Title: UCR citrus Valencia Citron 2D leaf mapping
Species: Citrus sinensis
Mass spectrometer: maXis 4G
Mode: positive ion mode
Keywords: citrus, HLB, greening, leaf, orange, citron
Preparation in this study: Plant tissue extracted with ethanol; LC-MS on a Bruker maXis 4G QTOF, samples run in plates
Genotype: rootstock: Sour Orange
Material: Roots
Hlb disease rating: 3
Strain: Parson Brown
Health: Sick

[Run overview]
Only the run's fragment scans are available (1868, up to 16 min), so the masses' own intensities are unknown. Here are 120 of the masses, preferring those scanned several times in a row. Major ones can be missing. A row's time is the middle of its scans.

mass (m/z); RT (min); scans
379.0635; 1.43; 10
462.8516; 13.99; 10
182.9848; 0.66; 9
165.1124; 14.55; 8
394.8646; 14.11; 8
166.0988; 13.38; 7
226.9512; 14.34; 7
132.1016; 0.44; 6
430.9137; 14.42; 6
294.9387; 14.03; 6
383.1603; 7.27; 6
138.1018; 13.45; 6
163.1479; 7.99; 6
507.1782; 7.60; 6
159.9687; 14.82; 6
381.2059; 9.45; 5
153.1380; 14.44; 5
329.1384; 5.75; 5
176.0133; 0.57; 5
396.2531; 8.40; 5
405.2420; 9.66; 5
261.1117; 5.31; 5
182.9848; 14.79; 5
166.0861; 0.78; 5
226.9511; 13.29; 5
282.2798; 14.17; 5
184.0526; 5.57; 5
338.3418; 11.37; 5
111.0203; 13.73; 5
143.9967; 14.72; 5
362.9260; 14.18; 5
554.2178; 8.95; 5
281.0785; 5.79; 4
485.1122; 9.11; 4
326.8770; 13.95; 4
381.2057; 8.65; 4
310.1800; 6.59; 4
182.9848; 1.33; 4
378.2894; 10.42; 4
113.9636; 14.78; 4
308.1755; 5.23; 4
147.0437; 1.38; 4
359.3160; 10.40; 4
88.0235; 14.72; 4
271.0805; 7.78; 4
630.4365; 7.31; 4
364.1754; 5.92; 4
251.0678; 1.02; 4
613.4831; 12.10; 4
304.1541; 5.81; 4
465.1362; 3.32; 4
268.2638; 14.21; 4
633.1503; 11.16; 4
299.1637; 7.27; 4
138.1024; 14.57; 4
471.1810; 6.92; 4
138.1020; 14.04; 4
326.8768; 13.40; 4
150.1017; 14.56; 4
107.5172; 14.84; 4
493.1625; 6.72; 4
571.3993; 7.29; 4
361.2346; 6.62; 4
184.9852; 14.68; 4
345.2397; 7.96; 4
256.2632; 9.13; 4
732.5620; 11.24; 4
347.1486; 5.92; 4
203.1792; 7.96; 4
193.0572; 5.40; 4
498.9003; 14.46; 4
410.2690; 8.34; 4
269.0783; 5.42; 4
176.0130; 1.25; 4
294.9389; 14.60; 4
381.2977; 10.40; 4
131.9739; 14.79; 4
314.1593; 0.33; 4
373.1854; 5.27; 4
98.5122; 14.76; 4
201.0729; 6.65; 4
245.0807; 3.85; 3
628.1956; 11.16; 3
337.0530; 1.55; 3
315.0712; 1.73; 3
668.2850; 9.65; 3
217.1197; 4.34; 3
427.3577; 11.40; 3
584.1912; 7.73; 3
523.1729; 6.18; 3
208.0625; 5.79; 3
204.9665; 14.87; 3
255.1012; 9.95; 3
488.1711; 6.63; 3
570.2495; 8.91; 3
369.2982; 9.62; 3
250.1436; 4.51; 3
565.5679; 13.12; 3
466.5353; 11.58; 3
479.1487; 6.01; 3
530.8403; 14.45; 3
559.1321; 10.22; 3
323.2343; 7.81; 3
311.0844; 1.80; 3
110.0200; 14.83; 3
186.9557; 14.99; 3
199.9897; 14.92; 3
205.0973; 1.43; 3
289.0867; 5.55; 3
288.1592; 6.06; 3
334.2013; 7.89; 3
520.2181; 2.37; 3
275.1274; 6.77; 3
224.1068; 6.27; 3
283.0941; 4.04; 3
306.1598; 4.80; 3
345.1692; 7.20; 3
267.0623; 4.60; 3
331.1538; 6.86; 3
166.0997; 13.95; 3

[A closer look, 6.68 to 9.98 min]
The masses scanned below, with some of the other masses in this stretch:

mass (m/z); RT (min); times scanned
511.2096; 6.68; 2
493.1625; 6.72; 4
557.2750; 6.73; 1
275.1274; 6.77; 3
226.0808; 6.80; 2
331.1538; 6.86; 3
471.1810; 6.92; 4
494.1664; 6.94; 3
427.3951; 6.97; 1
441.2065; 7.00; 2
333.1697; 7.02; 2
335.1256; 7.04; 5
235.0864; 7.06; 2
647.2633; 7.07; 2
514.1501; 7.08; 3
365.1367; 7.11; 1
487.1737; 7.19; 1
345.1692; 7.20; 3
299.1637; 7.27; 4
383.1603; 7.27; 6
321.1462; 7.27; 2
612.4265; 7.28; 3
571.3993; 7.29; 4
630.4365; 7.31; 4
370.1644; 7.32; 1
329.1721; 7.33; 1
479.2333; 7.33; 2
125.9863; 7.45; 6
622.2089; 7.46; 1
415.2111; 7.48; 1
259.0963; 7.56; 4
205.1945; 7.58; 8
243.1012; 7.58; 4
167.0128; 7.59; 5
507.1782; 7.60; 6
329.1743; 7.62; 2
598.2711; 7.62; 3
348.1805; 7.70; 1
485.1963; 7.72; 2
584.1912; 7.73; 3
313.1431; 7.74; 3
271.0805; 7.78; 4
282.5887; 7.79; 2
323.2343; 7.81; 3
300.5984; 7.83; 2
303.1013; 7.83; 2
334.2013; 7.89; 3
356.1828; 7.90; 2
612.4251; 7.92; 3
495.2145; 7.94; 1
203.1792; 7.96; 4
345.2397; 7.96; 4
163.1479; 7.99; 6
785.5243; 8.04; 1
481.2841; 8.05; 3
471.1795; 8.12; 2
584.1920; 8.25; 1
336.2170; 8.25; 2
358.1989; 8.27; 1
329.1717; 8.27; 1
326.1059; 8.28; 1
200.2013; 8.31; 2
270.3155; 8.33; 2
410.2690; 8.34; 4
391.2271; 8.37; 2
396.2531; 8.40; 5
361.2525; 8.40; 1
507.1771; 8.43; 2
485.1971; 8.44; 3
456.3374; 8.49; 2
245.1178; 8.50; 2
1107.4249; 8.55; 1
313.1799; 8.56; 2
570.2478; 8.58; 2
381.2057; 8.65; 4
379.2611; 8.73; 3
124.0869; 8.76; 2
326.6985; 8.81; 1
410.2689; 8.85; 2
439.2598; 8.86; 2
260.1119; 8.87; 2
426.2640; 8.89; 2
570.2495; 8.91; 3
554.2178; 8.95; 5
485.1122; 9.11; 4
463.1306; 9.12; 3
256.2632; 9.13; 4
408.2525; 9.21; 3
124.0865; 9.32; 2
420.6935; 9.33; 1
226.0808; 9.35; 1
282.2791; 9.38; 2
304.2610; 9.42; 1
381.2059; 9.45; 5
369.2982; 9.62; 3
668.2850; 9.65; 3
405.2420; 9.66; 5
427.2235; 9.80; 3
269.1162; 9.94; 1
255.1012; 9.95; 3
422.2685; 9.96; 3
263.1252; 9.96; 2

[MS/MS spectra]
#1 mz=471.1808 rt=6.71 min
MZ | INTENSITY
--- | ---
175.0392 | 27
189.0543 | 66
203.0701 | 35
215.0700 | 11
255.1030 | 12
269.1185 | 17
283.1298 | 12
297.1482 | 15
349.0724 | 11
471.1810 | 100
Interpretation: C29H27O6+; most likely C29H26O6 as [M+H]+. No structure assigned. (p = 0.93). Class: Coumarins and derivatives.
Fragment ions: 175.0392: C10H7O3+ | 189.0543: C11H9O3+ | 203.0701: C12H11O3+ | 215.0700: C13H11O3+ | 255.1030: C16H15O3+ | 269.1185: C17H17O3+ | 297.1482: C19H21O3+ (C10H6O3 lost) | 349.0724: C20H13O6+ (C9H14 lost) | 471.1810: C29H27O6+ (precursor)

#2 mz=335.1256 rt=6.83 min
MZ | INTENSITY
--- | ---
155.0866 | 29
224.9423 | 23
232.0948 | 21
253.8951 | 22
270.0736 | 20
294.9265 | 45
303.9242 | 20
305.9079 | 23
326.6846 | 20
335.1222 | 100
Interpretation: Ion formula C19H20NaO4+; adduct and structure open. This ion alone may not settle the call. Much of the strong signal is not assigned to this ion.

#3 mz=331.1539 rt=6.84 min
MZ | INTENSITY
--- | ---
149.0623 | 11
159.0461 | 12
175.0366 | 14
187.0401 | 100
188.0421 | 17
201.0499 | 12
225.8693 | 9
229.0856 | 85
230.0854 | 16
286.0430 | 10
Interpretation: C19H23O5+; most likely C19H22O5 as [M+H]+. No structure assigned. (p = 0.88). Class: Coumarins and derivatives.
Fragment ions: 187.0401: C11H7O3+ (C8H16O2 lost) | 229.0856: C14H13O3+ (C5H10O2 lost)
Chance of each structure for C19H22O5 [M+H]+: CCC(C)C(=O)OC(C)(C)C1Cc2c(ccc3ccc(=O)oc23)O1 0.14 | columbianetin isovalerate, CC(C)CC(=O)OC(C)(C)C1Cc2c(ccc3ccc(=O)oc23)O1 0.12 | CC(C)CC(=O)OC(C)(C)C1Cc2cc3ccc(=O)oc3cc2O1 0.05 | CCC(C)C(=O)OC1Cc2c(ccc3ccc(=O)oc23)OC1(C)C 0.03 | something else 0.66

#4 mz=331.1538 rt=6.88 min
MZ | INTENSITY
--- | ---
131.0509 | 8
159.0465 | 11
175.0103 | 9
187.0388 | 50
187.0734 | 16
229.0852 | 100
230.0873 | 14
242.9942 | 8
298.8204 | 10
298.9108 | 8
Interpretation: C19H23O5+; most likely C19H22O5 as [M+H]+. No structure assigned. (p = 0.84). Class: Coumarins and derivatives.
Fragment ions: 187.0388: C11H7O3+ (C8H16O2 lost) | 187.0734: C12H11O2+ (C7H12O3 lost) | 229.0852: C14H13O3+ (C5H10O2 lost)
Chance of each structure for C19H22O5 [M+H]+: columbianetin isovalerate, CC(C)CC(=O)OC(C)(C)C1Cc2c(ccc3ccc(=O)oc23)O1 0.15 | CCC(C)C(=O)OC(C)(C)C1Cc2c(ccc3ccc(=O)oc23)O1 0.05 | something else 0.80

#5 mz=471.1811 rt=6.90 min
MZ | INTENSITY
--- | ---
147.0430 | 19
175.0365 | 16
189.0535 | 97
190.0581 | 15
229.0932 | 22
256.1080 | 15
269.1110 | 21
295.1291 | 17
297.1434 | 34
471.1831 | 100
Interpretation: Ion formula C29H27O6+; adduct and structure open. A better scan would help confirm this.

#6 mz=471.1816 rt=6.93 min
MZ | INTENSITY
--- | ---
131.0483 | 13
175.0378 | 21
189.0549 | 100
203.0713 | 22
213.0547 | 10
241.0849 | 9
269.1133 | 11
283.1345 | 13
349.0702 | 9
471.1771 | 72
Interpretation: C29H27O6+; most likely C29H26O6 as [M+H]+. No structure assigned. (p = 0.72). Class: Coumarins and derivatives.
Fragment ions: 131.0483: C9H7O+ | 175.0378: C10H7O3+ | 189.0549: C11H9O3+ | 203.0713: C12H11O3+ | 213.0547: C13H9O3+ | 241.0849: C15H13O3+ | 283.1345: C18H19O3+ (C11H8O3 lost) | 349.0702: C20H13O6+ (C9H14 lost) | 471.1771: C29H27O6+ (precursor)

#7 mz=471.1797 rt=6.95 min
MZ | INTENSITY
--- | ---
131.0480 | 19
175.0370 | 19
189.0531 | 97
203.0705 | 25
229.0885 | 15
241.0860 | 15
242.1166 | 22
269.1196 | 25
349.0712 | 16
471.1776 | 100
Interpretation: C29H27O6+; most likely C29H26O6 as [M+H]+. No structure assigned. (p = 0.88). Class: Coumarins and derivatives.
Fragment ions: 131.0480: C9H7O+ | 189.0531: C11H9O3+ | 203.0705: C12H11O3+ | 241.0860: C15H13O3+ | 349.0712: C20H13O6+ (C9H14 lost) | 471.1776: C29H27O6+ (precursor)

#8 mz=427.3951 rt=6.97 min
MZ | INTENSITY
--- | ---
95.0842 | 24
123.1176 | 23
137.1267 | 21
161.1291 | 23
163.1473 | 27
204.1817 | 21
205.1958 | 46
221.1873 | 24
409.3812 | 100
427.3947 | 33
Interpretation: Ion formula C30H51O+; adduct and structure open. Much of the strong signal is not assigned to this ion.

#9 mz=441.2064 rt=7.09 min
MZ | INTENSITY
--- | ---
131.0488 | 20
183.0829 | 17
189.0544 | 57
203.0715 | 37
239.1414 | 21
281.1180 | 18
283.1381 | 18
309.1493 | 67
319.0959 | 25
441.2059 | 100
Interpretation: Reads as calcium adduct ion (CaC17H39NO7S+). (p = 0.61)

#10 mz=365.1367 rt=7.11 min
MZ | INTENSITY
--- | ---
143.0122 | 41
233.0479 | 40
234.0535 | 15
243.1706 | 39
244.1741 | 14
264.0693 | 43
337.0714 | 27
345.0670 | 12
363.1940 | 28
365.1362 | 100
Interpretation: Ion formula C20H22NaO5+; adduct and structure open. This ion alone may not settle the call. Much of the strong signal is not assigned to this ion.

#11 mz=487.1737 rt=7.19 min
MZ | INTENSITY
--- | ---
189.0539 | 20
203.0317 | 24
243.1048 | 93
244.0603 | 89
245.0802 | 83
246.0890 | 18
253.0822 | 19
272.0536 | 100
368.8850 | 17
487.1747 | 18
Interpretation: Best ion formula, uncertain: C29H27O7+. A better scan would help confirm this. Much of the strong signal is not assigned to this ion.

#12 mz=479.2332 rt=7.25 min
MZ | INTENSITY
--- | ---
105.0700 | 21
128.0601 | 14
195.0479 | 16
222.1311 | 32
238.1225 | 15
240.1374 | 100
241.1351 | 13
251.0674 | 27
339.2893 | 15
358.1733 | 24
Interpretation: By mass alone: 105.0700 C8H9+. Ranked ion formulas (unconfirmed): C20H42NaO7P2+, score 0.16. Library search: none.

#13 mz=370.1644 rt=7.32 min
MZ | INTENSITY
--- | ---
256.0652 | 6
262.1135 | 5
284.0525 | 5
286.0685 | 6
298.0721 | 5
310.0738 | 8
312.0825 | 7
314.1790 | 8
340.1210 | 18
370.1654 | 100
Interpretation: Ion formula C21H24NO5+; adduct and structure open. A better scan would help confirm this.

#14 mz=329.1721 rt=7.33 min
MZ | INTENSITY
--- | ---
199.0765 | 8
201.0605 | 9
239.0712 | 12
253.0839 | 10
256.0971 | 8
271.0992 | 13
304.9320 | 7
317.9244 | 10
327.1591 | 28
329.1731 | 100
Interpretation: Best ion formula, uncertain: C18H26NaO4+. A better scan would help confirm this.

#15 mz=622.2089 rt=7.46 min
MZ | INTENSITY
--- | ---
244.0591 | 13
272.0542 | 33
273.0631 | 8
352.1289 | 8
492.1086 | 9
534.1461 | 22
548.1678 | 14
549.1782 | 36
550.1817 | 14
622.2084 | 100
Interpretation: Ranked ion formulas (unconfirmed): C36H32NO9+, score 0.63. If right, neutral C36H31NO9, [M+H]+. If C36H32NO9+: peaks explained: 548.1678 C33H26NO7+, 492.1086 C29H18NO7+, 272.0542 C14H10NO5+, 244.0591 C13H10NO4+. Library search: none.

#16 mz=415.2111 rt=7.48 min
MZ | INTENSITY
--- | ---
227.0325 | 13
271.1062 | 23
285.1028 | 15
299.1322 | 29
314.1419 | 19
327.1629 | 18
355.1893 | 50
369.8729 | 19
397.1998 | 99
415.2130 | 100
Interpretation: Best ion formula, uncertain: C24H31O6+.

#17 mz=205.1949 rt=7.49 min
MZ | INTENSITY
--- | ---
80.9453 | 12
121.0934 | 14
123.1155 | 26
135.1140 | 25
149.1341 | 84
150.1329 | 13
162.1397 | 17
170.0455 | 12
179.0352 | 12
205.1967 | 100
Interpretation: Ion formula C15H25+; adduct and structure open. Much of the strong signal is not assigned to this ion.

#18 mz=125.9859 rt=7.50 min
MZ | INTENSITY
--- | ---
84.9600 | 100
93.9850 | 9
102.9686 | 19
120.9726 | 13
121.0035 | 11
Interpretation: Reads as calcium adduct ion (CaC3H4NO2+). A better scan would help confirm this. (p = 0.83)

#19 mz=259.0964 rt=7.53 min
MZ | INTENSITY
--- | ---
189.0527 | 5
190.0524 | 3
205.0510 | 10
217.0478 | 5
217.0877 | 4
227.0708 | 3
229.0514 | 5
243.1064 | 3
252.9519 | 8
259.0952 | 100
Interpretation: Ion formula C15H15O4+; adduct and structure open.

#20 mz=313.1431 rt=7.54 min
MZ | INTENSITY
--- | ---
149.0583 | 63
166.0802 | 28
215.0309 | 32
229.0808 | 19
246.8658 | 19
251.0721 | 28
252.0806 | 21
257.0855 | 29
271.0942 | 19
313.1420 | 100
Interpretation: C19H21O4+; most likely C19H20O4 as [M+H]+. No structure assigned. Much of the strong signal is not assigned to this ion.

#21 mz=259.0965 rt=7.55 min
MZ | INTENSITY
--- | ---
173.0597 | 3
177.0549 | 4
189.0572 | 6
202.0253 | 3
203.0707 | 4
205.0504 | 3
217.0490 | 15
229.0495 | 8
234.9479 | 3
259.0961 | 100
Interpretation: C15H15O4+; most likely C15H14O4 as [M+H]+. No structure assigned. (p = 0.76).
Fragment ions: 173.0597: C11H9O2+ (C4H6O2 lost) | 177.0549: C10H9O3+ (C5H6O lost) | 203.0707: C12H11O3+ (C3H4O lost) | 205.0504: C11H9O4+ (C4H6 lost) | 217.0490: C12H9O4+ (C3H6 lost) | 229.0495: C13H9O4+ (C2H6 lost) | 259.0961: C15H15O4+ (precursor)
Chance of each structure for C15H14O4 [M+H]+: Ptaeroxylin, CC1=CCc2c(cc3oc(C)cc(=O)c3c2O)OC1 0.16 | something else 0.84

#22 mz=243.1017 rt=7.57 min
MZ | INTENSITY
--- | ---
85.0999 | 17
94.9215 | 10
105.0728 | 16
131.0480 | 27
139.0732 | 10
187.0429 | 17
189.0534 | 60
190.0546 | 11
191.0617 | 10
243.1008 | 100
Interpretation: Ion formula C15H15O3+; adduct and structure open.

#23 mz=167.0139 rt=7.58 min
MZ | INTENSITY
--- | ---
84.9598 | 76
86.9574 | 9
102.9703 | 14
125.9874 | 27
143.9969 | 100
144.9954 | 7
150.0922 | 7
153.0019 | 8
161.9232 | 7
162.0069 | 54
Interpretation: Reads as manganese adduct ion (MnC6H10NO+). (p = 0.63)

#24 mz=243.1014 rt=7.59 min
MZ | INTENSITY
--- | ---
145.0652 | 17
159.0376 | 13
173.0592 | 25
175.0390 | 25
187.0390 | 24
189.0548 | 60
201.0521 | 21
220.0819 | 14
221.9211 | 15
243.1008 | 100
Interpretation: Ion formula C15H15O3+; adduct and structure open.

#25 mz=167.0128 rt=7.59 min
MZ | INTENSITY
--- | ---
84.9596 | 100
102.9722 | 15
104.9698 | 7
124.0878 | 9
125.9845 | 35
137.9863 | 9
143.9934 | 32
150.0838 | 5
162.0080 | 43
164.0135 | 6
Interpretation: Reads as inorganic or metal-containing ion. (p = 0.80)

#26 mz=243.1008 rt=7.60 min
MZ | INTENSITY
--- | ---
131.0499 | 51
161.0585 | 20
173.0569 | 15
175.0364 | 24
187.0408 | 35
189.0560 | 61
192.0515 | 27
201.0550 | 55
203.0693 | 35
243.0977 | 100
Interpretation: C15H15O3+; most likely C15H14O3 as [M+H]+. No structure assigned. (p = 0.74). Class: Coumarins and derivatives.
Fragment ions: 131.0499: C9H7O+ (C6H8O2 lost) | 161.0585: C10H9O2+ (C5H6O lost) | 189.0560: C11H9O3+ (C4H6 lost) | 201.0550: C12H9O3+ (C3H6 lost) | 203.0693: C12H11O3+ (C3H4 lost)
Chance of each structure: Auraptenol, C=C(C)C(O)Cc1c(OC)ccc2ccc(=O)oc12 as [M+H-H2O]+ 0.14 | Meranzin, COc1ccc2ccc(=O)oc2c1CC(O)C(C)(C)O as [M+H-2H2O]+ 0.06 | 8-(2,3-dihydroxypentyl)-7-methoxychromen-2-one, CCC(O)C(O)Cc1c(OC)ccc2ccc(=O)oc12 as [M+H-2H2O]+ 0.04 | Micromarin F, COc1ccc2ccc(=O)oc2c1CC=C(C)CO as [M+H-H2O]+ 0.04 | Ulopterol, COc1cc2oc(=O)ccc2cc1CC(O)C(C)(C)O as [M+H-2H2O]+ 0.03 | something else 0.69

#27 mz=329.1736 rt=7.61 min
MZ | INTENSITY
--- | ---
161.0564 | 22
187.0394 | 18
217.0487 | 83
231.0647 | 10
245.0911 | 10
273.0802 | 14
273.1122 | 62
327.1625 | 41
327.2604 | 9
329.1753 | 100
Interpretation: Best ion formula, uncertain: C20H25O4+. (p = 0.67).
Fragment ions: 187.0394: C11H7O3+ (C9H18O lost) | 217.0487: C12H9O4+ (C8H16 lost) | 231.0647: C13H11O4+ (C7H14 lost) | 273.1122: C16H17O4+ (C4H8 lost) | 329.1753: C20H25O4+ (precursor)
Chance of each structure for C20H24O4 [M+H]+: CC(C)=CCc1c(O)c(CC=C(C)C)c2oc(C)cc(=O)c2c1O 0.06 | COc1c(CC=C(C)C)c(CC=C(C)C)c2ccc(=O)oc2c1O 0.05 | CC(C)=CCc1c2c(cc3c(=O)cc(CO)oc13)CCC(C)(C)O2 0.03 | something else 0.86

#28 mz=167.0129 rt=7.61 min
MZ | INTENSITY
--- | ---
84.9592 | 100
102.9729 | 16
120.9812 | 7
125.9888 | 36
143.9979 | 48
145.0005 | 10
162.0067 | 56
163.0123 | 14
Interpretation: Reads as inorganic or metal-containing ion. (p = 0.80)

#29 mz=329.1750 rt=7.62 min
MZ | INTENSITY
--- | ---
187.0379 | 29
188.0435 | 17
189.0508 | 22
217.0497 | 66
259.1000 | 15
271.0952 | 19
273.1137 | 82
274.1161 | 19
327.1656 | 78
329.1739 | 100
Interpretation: Best ion formula, uncertain: C20H25O4+.

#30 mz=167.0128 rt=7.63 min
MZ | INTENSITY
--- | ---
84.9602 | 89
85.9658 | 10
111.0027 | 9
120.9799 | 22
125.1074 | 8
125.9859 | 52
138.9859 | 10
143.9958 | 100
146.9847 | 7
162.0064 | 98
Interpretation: Reads as inorganic or metal-containing ion. (p = 0.80)

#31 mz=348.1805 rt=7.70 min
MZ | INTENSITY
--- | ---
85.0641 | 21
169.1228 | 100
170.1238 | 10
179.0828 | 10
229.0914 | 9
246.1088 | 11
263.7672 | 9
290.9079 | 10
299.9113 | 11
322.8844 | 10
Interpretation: Best ion formula, uncertain: C19H26NO5+. (p = 0.58).
Fragment ions: 85.0641: C5H9O+ | 169.1228: C10H17O2+ (C9H9NO3 lost)

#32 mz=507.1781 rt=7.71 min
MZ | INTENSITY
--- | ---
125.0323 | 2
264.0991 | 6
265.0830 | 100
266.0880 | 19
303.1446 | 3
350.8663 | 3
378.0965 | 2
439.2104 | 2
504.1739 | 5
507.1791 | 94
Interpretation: Best ion formula, uncertain: C30H28NaO6+. A better scan would help confirm this. (p = 0.84).
Fragment ions: 265.0830: C15H14NaO3+ | 507.1791: C30H28NaO6+ (precursor)

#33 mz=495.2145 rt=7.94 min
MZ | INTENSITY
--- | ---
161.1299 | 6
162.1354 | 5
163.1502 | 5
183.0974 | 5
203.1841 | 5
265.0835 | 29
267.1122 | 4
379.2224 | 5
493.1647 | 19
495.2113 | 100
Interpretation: No confident formula. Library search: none.

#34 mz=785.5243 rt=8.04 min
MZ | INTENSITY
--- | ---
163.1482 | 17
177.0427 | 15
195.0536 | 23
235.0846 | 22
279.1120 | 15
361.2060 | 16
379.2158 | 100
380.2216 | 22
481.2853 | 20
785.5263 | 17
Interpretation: By mass alone: 163.1482 C12H19+. No confident formula. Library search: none.

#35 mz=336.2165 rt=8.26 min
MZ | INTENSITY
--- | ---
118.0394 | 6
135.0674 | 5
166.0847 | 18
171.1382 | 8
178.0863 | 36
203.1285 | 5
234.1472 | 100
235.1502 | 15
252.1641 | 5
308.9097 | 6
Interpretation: C19H30NO4+; most likely C19H29NO4 as [M+H]+. No structure assigned. (p = 0.88).
Fragment ions: 166.0847: C9H12NO2+ (C10H18O2 lost) | 171.1382: C10H19O2+ (C9H11NO2 lost) | 178.0863: C10H12NO2+ (C9H18O2 lost) | 203.1285: C10H19O4+ (C9H11N lost) | 234.1472: C14H20NO2+ (C5H10O2 lost)

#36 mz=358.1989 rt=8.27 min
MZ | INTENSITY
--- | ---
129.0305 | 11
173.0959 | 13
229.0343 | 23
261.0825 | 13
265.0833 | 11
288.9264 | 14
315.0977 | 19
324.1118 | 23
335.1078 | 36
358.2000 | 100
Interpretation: Elutes with scan 35, and together they fit one molecule, C19H29NO4, as [M+H]+ there and [M+Na]+ here. The ion is then C19H29NNaO4+.

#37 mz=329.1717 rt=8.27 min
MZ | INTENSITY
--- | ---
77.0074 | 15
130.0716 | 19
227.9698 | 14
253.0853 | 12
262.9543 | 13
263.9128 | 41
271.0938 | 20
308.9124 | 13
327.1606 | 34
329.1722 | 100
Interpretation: Best ion formula, uncertain: C18H26NaO4+. A better scan would help confirm this. Much of the strong signal is not assigned to this ion.

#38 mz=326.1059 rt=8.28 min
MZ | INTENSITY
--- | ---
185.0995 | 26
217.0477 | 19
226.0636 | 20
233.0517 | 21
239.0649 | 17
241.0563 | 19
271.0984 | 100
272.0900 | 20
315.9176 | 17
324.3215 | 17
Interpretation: Ranked ion formulas (unconfirmed): C15H20NO5S+, score 0.09. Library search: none.

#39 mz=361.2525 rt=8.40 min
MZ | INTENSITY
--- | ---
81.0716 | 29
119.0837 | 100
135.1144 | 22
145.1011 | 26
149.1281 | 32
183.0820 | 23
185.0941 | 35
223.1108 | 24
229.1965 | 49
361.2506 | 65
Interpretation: By mass alone: 145.1011 C11H13+. No confident formula. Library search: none.

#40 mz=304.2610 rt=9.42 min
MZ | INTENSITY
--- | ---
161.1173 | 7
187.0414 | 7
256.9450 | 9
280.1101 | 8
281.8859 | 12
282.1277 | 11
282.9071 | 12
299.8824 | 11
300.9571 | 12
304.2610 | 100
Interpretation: Ion formula C18H35NNaO+; adduct and structure open. This ion alone may not settle the call.

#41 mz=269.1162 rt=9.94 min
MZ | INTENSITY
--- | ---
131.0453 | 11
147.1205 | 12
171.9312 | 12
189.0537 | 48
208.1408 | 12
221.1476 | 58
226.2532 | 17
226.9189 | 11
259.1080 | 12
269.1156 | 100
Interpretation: Best ion formula, uncertain: C17H17O3+. A better scan would help confirm this. Much of the strong signal is not assigned to this ion.

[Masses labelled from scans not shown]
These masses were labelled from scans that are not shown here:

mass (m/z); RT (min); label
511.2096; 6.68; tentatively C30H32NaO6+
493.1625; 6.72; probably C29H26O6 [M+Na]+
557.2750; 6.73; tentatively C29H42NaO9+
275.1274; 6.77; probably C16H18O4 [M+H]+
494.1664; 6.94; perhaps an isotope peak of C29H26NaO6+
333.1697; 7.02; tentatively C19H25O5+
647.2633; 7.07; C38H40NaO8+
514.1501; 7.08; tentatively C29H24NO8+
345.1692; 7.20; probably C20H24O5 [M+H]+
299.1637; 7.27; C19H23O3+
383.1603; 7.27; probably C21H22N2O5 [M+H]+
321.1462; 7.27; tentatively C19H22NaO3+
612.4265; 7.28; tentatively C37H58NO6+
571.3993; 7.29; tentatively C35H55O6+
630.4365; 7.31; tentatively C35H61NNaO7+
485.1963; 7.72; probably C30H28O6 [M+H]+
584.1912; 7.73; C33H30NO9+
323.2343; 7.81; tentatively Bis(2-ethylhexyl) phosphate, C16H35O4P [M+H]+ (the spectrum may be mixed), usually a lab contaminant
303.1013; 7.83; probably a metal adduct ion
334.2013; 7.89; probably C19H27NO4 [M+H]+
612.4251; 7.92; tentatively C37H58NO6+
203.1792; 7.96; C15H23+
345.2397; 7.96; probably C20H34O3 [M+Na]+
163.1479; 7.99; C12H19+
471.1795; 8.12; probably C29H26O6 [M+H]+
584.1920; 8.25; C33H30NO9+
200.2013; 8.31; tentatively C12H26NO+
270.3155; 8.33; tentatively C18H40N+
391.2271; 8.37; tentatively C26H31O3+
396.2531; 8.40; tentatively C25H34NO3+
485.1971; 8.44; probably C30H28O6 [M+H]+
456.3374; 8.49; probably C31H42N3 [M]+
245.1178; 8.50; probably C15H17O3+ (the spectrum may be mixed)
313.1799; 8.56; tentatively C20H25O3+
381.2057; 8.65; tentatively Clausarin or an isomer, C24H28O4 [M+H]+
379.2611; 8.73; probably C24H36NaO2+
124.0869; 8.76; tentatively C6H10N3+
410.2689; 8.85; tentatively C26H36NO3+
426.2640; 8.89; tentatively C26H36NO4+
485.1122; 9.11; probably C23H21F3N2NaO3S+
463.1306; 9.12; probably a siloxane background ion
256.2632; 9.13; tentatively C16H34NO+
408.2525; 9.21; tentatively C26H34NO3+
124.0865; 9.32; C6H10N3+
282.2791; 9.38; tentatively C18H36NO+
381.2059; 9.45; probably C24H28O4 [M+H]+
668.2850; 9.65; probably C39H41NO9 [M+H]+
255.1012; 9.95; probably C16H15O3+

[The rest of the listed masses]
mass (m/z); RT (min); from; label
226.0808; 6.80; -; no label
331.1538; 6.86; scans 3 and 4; probably C19H22O5 [M+H]+
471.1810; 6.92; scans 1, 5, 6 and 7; probably C29H26O6 [M+H]+
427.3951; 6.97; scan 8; probably C30H51O+ (the spectrum may be mixed)
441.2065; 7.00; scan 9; probably a calcium adduct ion
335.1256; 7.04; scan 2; probably C19H20NaO4+ (the spectrum may be mixed)
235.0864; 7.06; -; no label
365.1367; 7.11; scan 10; probably C20H22NaO5+ (the spectrum may be mixed)
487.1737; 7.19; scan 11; tentatively C29H27O7+ (the spectrum may be mixed)
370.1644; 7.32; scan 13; probably C21H24NO5+
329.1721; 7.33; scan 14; tentatively C18H26NaO4+
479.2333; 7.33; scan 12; no label
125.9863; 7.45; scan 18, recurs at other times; probably a calcium adduct ion (perhaps background, or a peak's tail)
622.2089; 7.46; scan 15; no label
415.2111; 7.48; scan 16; tentatively C24H31O6+
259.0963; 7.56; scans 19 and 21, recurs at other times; probably C15H14O4 [M+H]+ (perhaps background, or a peak's tail)
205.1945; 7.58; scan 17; probably C15H25+ (the spectrum may be mixed)
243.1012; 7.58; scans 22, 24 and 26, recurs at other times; probably C15H14O3 [M+H]+ (perhaps background, or a peak's tail)
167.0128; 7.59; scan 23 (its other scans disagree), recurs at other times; probably a manganese adduct ion (perhaps background, or a peak's tail)
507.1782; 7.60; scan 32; tentatively C30H28NaO6+
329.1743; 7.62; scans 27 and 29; tentatively C20H25O4+
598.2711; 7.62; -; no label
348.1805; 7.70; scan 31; tentatively C19H26NO5+
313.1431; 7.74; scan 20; probably C19H20O4 [M+H]+ (the spectrum may be mixed)
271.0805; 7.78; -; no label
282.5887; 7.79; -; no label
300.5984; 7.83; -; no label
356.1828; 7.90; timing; probably [M+Na]+ of the molecule that gives 334.2013 (C19H27NO4)
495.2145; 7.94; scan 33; no label
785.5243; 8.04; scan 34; no label
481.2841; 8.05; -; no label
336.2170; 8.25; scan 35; probably C19H29NO4 [M+H]+
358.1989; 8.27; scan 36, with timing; probably [M+Na]+ of the molecule that gives 336.2170 (C19H29NO4)
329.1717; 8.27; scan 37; tentatively C18H26NaO4+ (the spectrum may be mixed)
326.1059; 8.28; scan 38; no label
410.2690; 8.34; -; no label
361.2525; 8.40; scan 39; no label
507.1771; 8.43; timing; probably [M+Na]+ of the molecule that gives 485.1971 (C30H28O6)
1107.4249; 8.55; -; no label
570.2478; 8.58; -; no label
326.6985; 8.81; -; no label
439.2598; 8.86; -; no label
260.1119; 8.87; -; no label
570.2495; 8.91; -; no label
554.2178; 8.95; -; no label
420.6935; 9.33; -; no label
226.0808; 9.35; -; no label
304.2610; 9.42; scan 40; probably C18H35NNaO+
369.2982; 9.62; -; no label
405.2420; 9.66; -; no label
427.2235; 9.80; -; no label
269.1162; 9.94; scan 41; tentatively C17H17O3+ (the spectrum may be mixed)
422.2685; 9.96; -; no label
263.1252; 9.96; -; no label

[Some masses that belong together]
- At 7.89 min, 2 masses probably come from one molecule, C19H27NO4: 334.2013 [M+H]+ and 356.1828 [M+Na]+.
- At 8.25 min, 2 masses probably come from one molecule, C19H29NO4: 336.2170 [M+H]+ and 358.1989 [M+Na]+.
- At 8.44 min, 2 masses probably come from one molecule, C30H28O6: 485.1971 [M+H]+ and 507.1771 [M+Na]+.